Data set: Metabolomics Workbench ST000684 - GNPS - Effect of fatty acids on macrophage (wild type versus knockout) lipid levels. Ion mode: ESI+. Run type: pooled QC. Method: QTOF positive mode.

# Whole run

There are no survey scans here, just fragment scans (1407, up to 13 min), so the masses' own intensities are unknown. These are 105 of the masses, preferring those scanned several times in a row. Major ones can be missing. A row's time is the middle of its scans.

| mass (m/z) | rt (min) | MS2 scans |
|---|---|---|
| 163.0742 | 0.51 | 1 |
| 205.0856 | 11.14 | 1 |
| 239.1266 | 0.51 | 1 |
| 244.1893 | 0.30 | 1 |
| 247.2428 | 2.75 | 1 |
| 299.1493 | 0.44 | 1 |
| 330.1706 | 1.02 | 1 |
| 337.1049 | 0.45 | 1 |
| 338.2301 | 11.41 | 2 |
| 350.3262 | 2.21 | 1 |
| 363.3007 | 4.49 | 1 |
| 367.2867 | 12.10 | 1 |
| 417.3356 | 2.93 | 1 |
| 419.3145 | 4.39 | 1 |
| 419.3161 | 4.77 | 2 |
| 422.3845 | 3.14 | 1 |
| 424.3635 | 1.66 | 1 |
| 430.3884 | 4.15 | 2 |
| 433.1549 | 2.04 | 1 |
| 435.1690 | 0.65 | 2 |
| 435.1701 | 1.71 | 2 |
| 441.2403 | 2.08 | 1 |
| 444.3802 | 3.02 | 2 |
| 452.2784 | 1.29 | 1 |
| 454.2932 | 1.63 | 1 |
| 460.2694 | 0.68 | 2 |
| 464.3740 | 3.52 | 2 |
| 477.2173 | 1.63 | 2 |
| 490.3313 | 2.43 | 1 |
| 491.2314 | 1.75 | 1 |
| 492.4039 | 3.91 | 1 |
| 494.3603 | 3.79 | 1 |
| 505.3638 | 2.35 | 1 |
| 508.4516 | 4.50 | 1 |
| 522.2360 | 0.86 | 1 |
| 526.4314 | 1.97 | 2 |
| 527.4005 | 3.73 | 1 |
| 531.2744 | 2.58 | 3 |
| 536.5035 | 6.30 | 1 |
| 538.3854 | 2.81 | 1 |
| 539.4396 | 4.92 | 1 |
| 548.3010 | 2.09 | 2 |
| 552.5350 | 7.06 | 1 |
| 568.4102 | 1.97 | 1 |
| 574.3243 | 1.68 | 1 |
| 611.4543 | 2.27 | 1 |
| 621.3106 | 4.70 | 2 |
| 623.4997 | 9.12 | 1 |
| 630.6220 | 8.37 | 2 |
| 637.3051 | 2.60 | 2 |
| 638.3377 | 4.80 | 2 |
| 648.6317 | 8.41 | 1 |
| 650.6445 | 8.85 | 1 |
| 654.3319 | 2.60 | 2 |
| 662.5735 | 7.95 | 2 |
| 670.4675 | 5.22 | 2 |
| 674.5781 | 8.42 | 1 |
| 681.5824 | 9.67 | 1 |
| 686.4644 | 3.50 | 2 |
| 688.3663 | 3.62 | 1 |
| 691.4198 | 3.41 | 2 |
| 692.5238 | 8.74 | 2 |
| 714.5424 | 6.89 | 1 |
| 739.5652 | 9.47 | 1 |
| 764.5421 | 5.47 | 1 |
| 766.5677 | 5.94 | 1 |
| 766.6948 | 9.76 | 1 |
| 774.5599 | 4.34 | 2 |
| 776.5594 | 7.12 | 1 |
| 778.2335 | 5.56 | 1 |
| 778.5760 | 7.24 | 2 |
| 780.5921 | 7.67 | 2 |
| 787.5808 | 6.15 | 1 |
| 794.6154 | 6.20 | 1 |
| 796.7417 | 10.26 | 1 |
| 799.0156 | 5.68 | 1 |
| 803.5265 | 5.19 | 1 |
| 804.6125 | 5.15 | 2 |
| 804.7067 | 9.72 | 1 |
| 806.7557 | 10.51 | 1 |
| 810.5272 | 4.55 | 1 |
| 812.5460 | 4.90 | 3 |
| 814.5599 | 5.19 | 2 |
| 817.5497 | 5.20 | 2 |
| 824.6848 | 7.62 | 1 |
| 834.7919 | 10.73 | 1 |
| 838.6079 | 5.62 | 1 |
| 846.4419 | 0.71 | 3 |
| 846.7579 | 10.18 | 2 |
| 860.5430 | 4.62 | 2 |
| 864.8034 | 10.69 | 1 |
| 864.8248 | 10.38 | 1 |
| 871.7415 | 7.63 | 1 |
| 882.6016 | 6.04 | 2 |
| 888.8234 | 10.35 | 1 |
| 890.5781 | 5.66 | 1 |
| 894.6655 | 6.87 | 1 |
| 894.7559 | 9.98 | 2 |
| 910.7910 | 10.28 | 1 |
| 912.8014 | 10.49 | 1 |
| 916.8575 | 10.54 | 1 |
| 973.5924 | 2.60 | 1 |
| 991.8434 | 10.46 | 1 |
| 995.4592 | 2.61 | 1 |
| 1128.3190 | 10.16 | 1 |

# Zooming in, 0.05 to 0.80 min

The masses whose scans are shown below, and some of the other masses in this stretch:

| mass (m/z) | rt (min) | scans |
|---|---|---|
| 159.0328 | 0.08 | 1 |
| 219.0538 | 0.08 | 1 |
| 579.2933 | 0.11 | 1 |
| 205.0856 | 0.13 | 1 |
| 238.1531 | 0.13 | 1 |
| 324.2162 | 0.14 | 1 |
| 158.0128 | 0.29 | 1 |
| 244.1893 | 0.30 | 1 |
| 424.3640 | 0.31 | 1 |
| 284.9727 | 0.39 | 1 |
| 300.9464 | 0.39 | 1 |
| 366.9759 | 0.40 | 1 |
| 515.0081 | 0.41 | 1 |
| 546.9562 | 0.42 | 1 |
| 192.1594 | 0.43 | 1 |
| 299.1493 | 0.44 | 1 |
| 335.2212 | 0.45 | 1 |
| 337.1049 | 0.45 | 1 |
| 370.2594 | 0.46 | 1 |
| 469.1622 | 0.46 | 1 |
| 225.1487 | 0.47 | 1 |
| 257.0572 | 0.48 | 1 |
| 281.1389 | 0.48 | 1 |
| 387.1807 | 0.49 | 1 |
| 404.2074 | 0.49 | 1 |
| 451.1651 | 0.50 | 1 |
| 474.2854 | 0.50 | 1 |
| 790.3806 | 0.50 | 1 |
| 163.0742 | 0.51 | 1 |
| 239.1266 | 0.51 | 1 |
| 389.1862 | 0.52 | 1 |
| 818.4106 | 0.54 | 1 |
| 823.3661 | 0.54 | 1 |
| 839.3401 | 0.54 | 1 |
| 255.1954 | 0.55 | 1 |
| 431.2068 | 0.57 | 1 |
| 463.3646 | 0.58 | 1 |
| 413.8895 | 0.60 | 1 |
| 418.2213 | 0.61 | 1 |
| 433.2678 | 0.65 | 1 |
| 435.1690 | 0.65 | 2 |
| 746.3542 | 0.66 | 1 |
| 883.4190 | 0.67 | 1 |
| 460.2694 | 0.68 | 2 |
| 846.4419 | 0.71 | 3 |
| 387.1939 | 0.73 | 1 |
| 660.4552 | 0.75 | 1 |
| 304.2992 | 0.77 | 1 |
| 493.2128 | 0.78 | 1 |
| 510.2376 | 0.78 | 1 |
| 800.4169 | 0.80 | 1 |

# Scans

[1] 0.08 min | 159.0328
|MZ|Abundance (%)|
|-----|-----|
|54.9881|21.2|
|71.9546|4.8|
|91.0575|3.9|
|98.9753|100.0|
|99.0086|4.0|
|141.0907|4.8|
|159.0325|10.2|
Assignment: Likely inorganic or metal-containing ion.

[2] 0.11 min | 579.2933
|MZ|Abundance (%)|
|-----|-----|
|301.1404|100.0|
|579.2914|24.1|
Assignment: Ion formula C32H44NaO8+; adduct and structure open.
Annotated peaks: 301.1404 C16H22NaO4+; 579.2914 C32H44NaO8+ (precursor)

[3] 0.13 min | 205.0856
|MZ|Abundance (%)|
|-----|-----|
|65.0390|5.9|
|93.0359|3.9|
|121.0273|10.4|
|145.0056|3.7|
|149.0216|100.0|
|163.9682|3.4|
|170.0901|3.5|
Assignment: Ion formula C12H13O3+; adduct and structure open. This scan alone may not settle the call. Some main peaks are unassigned, so the spectrum may be mixed.

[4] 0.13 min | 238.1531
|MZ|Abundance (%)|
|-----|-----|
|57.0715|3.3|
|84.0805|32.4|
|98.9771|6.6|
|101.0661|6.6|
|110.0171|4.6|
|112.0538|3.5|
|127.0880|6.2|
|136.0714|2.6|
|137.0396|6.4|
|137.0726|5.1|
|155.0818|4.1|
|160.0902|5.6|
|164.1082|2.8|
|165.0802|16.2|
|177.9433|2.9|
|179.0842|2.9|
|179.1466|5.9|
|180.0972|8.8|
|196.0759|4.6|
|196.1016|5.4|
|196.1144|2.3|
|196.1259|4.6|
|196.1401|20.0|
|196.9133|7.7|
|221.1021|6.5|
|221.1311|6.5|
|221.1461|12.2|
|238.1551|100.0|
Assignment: By mass alone: 84.0805 C5H10N+.

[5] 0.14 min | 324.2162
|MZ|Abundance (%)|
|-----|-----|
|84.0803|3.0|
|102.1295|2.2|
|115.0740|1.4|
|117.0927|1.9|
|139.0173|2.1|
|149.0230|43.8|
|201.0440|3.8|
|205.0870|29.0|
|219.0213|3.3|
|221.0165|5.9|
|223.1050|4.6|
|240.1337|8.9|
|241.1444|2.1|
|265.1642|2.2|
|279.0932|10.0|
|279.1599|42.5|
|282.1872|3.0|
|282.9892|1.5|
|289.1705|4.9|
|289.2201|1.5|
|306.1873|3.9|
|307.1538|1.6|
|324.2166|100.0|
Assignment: Ion formula C18H30NO4+; adduct and structure open. This scan alone may not settle the call.
Annotated peaks: 84.0803 C5H10N+; 149.0230 C8H5O3+; 241.1444 C13H21O4+ loss of C5H9N; 279.1599 C16H23O4+ loss of C2H7N; 324.2166 C18H30NO4+ (precursor)

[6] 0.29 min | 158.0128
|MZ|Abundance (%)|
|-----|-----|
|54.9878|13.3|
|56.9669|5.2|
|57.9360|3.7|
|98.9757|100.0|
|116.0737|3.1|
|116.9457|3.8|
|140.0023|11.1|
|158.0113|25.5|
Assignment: Likely inorganic or metal-containing ion.

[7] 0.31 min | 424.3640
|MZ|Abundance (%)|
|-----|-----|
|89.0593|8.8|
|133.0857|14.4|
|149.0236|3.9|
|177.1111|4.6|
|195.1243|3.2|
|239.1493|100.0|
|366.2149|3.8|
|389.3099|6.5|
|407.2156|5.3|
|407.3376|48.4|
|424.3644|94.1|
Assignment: [M+NH4]+ of C22H46O6: Laureth-5, CCCCCCCCCCCCOCCOCCOCCOCCOCCO, or an isomer much like it. Likely class: Organooxygen compounds.
Structure candidates for C22H46O6 [M+NH4]+, most likely first: Laureth-5, CCCCCCCCCCCCOCCOCCOCCOCCOCCO 0.38; CCCCCCCCCCC(C)OCCOCCOCCOCCOCCO 0.04; something else 0.58
Annotated peaks: 239.1493 C10H23O6+; 407.3376 C22H47O6+ loss of NH3; 424.3644 C22H50NO6+ (precursor)

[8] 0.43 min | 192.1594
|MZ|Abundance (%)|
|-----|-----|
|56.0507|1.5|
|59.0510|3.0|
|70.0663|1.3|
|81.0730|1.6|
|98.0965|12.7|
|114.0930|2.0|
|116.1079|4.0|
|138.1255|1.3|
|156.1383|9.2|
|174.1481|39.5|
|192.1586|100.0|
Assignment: Putatively Triisopropanolamine (C9H21NO3, [M+H]+): CC(O)CN(CC(C)O)CC(C)O Stereochemistry is not determined.
Annotated peaks: 98.0965 C6H12N+; 156.1383 C9H18NO+ loss of 2 H2O; 174.1481 C9H20NO2+ loss of H2O; 192.1586 C9H22NO3+ (precursor)

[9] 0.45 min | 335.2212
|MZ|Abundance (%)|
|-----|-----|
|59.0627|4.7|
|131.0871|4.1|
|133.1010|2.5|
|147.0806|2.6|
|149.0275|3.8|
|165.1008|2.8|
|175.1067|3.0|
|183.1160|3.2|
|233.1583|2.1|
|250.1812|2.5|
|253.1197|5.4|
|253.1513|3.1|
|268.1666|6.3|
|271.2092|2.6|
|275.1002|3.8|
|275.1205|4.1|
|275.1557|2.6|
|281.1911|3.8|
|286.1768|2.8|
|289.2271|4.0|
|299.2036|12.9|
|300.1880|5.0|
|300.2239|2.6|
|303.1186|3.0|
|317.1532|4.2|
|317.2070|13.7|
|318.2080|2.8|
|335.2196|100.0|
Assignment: Ion formula probably C20H31O4+.

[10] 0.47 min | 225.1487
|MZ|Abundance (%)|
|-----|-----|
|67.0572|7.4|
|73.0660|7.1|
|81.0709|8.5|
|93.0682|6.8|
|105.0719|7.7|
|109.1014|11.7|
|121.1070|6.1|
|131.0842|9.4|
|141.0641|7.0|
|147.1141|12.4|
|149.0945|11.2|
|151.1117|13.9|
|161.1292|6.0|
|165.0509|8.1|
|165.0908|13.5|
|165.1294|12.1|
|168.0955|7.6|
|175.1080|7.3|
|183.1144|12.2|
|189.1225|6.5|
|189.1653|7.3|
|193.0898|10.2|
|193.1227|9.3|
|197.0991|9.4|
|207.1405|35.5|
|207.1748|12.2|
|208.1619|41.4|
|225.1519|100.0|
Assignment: Losses from the precursor: CH4O to 193.1227. By mass alone: 151.1117 C10H15O+, 109.1014 C8H13+.

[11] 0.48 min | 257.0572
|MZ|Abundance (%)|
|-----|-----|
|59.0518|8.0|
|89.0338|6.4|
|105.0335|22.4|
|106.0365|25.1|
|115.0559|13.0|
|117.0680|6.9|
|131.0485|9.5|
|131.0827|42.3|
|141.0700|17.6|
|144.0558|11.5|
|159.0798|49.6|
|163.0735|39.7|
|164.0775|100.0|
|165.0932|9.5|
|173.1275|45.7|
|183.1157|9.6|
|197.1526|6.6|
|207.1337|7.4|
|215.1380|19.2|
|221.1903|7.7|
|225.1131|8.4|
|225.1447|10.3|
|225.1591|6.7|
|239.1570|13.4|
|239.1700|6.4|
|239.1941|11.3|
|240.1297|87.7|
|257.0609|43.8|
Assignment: Losses from the precursor: H3PO4 to 159.0798.

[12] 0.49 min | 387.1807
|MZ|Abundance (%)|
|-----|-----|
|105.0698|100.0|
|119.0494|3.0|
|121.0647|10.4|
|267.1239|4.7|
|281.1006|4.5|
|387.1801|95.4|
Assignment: Ion formula C22H27O6+; adduct and structure open.
Annotated peaks: 105.0698 C8H9+; 121.0647 C8H9O+; 267.1239 C14H19O5+; 281.1006 C14H17O6+; 387.1801 C22H27O6+ (precursor)

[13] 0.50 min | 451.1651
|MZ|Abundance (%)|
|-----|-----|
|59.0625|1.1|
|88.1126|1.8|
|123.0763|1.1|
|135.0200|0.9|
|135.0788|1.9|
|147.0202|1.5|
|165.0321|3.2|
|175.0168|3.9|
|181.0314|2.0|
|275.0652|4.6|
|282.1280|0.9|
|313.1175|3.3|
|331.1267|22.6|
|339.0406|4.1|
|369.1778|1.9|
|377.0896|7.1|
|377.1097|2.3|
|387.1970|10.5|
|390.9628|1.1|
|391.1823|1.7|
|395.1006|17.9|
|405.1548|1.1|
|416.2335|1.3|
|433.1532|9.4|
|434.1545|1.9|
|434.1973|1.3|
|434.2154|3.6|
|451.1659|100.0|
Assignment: Losses from the precursor: H2O to 433.1532, C4H8 to 395.1006. By mass alone: 88.1126 C5H14N+.

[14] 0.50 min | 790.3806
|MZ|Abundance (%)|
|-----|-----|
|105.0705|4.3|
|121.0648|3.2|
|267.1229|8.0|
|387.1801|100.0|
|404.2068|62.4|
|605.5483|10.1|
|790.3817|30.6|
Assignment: Likely formula C22H26O6 ([2M+NH4]+, ion C44H56NO12+). Another ion of the same compound would help confirm this.
Annotated peaks: 105.0705 C8H9+; 267.1229 C14H19O5+; 387.1801 C22H27O6+; 404.2068 C22H30NO6+; 790.3817 C44H56NO12+ (precursor)

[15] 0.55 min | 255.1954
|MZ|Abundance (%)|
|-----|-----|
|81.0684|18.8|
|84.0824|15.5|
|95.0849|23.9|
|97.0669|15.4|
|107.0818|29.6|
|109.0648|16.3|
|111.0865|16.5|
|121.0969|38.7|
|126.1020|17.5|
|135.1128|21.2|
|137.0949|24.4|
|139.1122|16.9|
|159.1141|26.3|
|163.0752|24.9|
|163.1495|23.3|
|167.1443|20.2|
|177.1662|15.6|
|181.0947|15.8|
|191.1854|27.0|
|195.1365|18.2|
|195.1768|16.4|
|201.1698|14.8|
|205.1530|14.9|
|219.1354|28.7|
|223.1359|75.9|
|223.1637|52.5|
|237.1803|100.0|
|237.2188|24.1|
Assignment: By mass alone: 139.1122 C9H15O+, 109.0648 C7H9O+, 95.0849 C7H11+.

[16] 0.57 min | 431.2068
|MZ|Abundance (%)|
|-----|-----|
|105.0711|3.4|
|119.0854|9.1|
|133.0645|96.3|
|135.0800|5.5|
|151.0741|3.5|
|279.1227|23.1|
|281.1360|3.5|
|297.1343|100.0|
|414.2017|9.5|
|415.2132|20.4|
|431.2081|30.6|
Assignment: Likely formula C24H30O7 ([M+H]+, ion C24H31O7+).
Annotated peaks: 119.0854 C9H11+; 133.0645 C9H9O+; 135.0800 C9H11O+; 279.1227 C15H19O5+; 297.1343 C15H21O6+; 431.2081 C24H31O7+ (precursor)

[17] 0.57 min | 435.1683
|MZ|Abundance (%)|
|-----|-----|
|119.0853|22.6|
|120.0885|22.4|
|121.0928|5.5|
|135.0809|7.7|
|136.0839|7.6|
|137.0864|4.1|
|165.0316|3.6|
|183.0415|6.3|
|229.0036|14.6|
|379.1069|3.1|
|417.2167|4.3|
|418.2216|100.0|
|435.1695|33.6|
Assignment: By mass alone: 135.0809 C9H11O+, 119.0853 C9H11+.

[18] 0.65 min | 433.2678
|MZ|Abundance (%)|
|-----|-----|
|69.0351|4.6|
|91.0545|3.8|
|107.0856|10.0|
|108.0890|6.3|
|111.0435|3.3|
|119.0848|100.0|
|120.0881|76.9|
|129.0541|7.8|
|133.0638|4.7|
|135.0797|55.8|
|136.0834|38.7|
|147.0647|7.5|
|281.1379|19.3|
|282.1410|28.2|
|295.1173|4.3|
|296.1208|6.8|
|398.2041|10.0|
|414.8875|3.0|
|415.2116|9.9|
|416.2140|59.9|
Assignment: By mass alone: 119.0848 C9H11+, 107.0856 C8H11+.

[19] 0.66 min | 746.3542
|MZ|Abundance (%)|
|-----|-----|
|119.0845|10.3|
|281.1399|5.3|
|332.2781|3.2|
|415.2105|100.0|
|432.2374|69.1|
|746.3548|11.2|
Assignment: By mass alone: 119.0845 C9H11+. Tentative formulas, best first: C42H52NO11+ 0.40.

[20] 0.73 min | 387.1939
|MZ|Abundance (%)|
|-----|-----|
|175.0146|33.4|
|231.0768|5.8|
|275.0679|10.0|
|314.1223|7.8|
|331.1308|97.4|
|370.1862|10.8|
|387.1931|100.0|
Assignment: Losses from the precursor: C4H8 to 331.1308. Tentative formulas, best first: C19H32O6P+ 0.42.

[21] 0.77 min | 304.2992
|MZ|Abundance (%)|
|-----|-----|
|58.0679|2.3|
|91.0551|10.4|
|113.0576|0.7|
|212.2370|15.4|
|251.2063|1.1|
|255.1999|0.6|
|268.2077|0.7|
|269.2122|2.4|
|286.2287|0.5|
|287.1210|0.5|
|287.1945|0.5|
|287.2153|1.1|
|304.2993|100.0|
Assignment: Ion formula C21H38N+; adduct and structure open. Likely class: Benzene and substituted derivatives. This scan alone may not settle the call.
Annotated peaks: 91.0551 C7H7+; 212.2370 C14H30N+ loss of C7H8; 304.2993 C21H38N+ (precursor)

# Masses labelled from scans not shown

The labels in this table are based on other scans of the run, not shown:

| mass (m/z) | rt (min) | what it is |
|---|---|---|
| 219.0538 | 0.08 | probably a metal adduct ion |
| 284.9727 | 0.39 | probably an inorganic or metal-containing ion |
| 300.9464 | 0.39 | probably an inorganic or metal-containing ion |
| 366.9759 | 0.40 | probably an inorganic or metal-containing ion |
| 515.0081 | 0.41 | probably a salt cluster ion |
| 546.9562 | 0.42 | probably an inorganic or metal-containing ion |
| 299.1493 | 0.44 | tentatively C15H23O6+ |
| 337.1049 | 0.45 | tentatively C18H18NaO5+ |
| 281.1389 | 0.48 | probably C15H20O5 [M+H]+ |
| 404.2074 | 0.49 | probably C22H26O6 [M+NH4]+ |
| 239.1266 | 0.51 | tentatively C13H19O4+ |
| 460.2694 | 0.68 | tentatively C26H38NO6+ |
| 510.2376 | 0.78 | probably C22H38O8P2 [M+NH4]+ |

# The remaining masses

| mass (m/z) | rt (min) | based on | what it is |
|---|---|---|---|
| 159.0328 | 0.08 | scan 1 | probably an inorganic or metal-containing ion |
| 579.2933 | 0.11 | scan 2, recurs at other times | C32H44NaO8+ (perhaps background, or a peak's tail) |
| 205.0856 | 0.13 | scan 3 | probably C12H13O3+ (the spectrum may be mixed) |
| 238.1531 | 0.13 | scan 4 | unknown |
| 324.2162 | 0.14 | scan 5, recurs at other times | probably C18H30NO4+ (perhaps background, or a peak's tail) |
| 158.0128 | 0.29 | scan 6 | probably an inorganic or metal-containing ion |
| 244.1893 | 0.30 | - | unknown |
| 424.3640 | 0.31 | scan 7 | Laureth-5 or an isomer, C22H46O6 [M+NH4]+, usually a lab contaminant |
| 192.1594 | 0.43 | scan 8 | putatively Triisopropanolamine, C9H21NO3 [M+H]+, usually a lab contaminant |
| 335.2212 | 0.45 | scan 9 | tentatively C20H31O4+ |
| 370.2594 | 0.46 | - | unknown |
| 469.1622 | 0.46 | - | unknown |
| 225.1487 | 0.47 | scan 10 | unknown |
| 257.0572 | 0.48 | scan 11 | unknown |
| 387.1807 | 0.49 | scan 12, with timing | probably [M+H]+ of the molecule that gives 404.2074 (C22H26O6) |
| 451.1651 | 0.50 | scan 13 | unknown |
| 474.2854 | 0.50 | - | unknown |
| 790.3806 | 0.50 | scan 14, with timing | probably [2M+NH4]+ of the molecule that gives 404.2074 (C22H26O6) |
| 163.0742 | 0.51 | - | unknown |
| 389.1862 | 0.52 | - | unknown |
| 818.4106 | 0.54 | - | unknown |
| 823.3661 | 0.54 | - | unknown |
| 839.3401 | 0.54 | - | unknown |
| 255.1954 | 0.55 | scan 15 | unknown |
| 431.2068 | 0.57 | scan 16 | probably C24H30O7 [M+H]+ |
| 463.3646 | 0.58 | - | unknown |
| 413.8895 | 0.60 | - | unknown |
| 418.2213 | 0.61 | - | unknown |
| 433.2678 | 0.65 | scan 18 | unknown |
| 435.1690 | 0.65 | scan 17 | unknown |
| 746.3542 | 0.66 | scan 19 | unknown |
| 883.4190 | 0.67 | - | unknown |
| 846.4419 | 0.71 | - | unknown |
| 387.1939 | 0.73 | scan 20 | unknown |
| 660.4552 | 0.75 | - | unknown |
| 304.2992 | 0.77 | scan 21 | probably C21H38N+ |
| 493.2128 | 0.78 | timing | probably [M+H]+ of the molecule that gives 510.2376 (C22H38O8P2) |
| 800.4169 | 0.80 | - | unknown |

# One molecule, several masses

- At 0.49 min, 3 masses probably come from one molecule, C22H26O6: 404.2074 [M+NH4]+, 387.1807 [M+H]+ and 790.3806 [2M+NH4]+.
- At 0.78 min, 2 masses probably come from one molecule, C22H38O8P2: 510.2376 [M+NH4]+ and 493.2128 [M+H]+.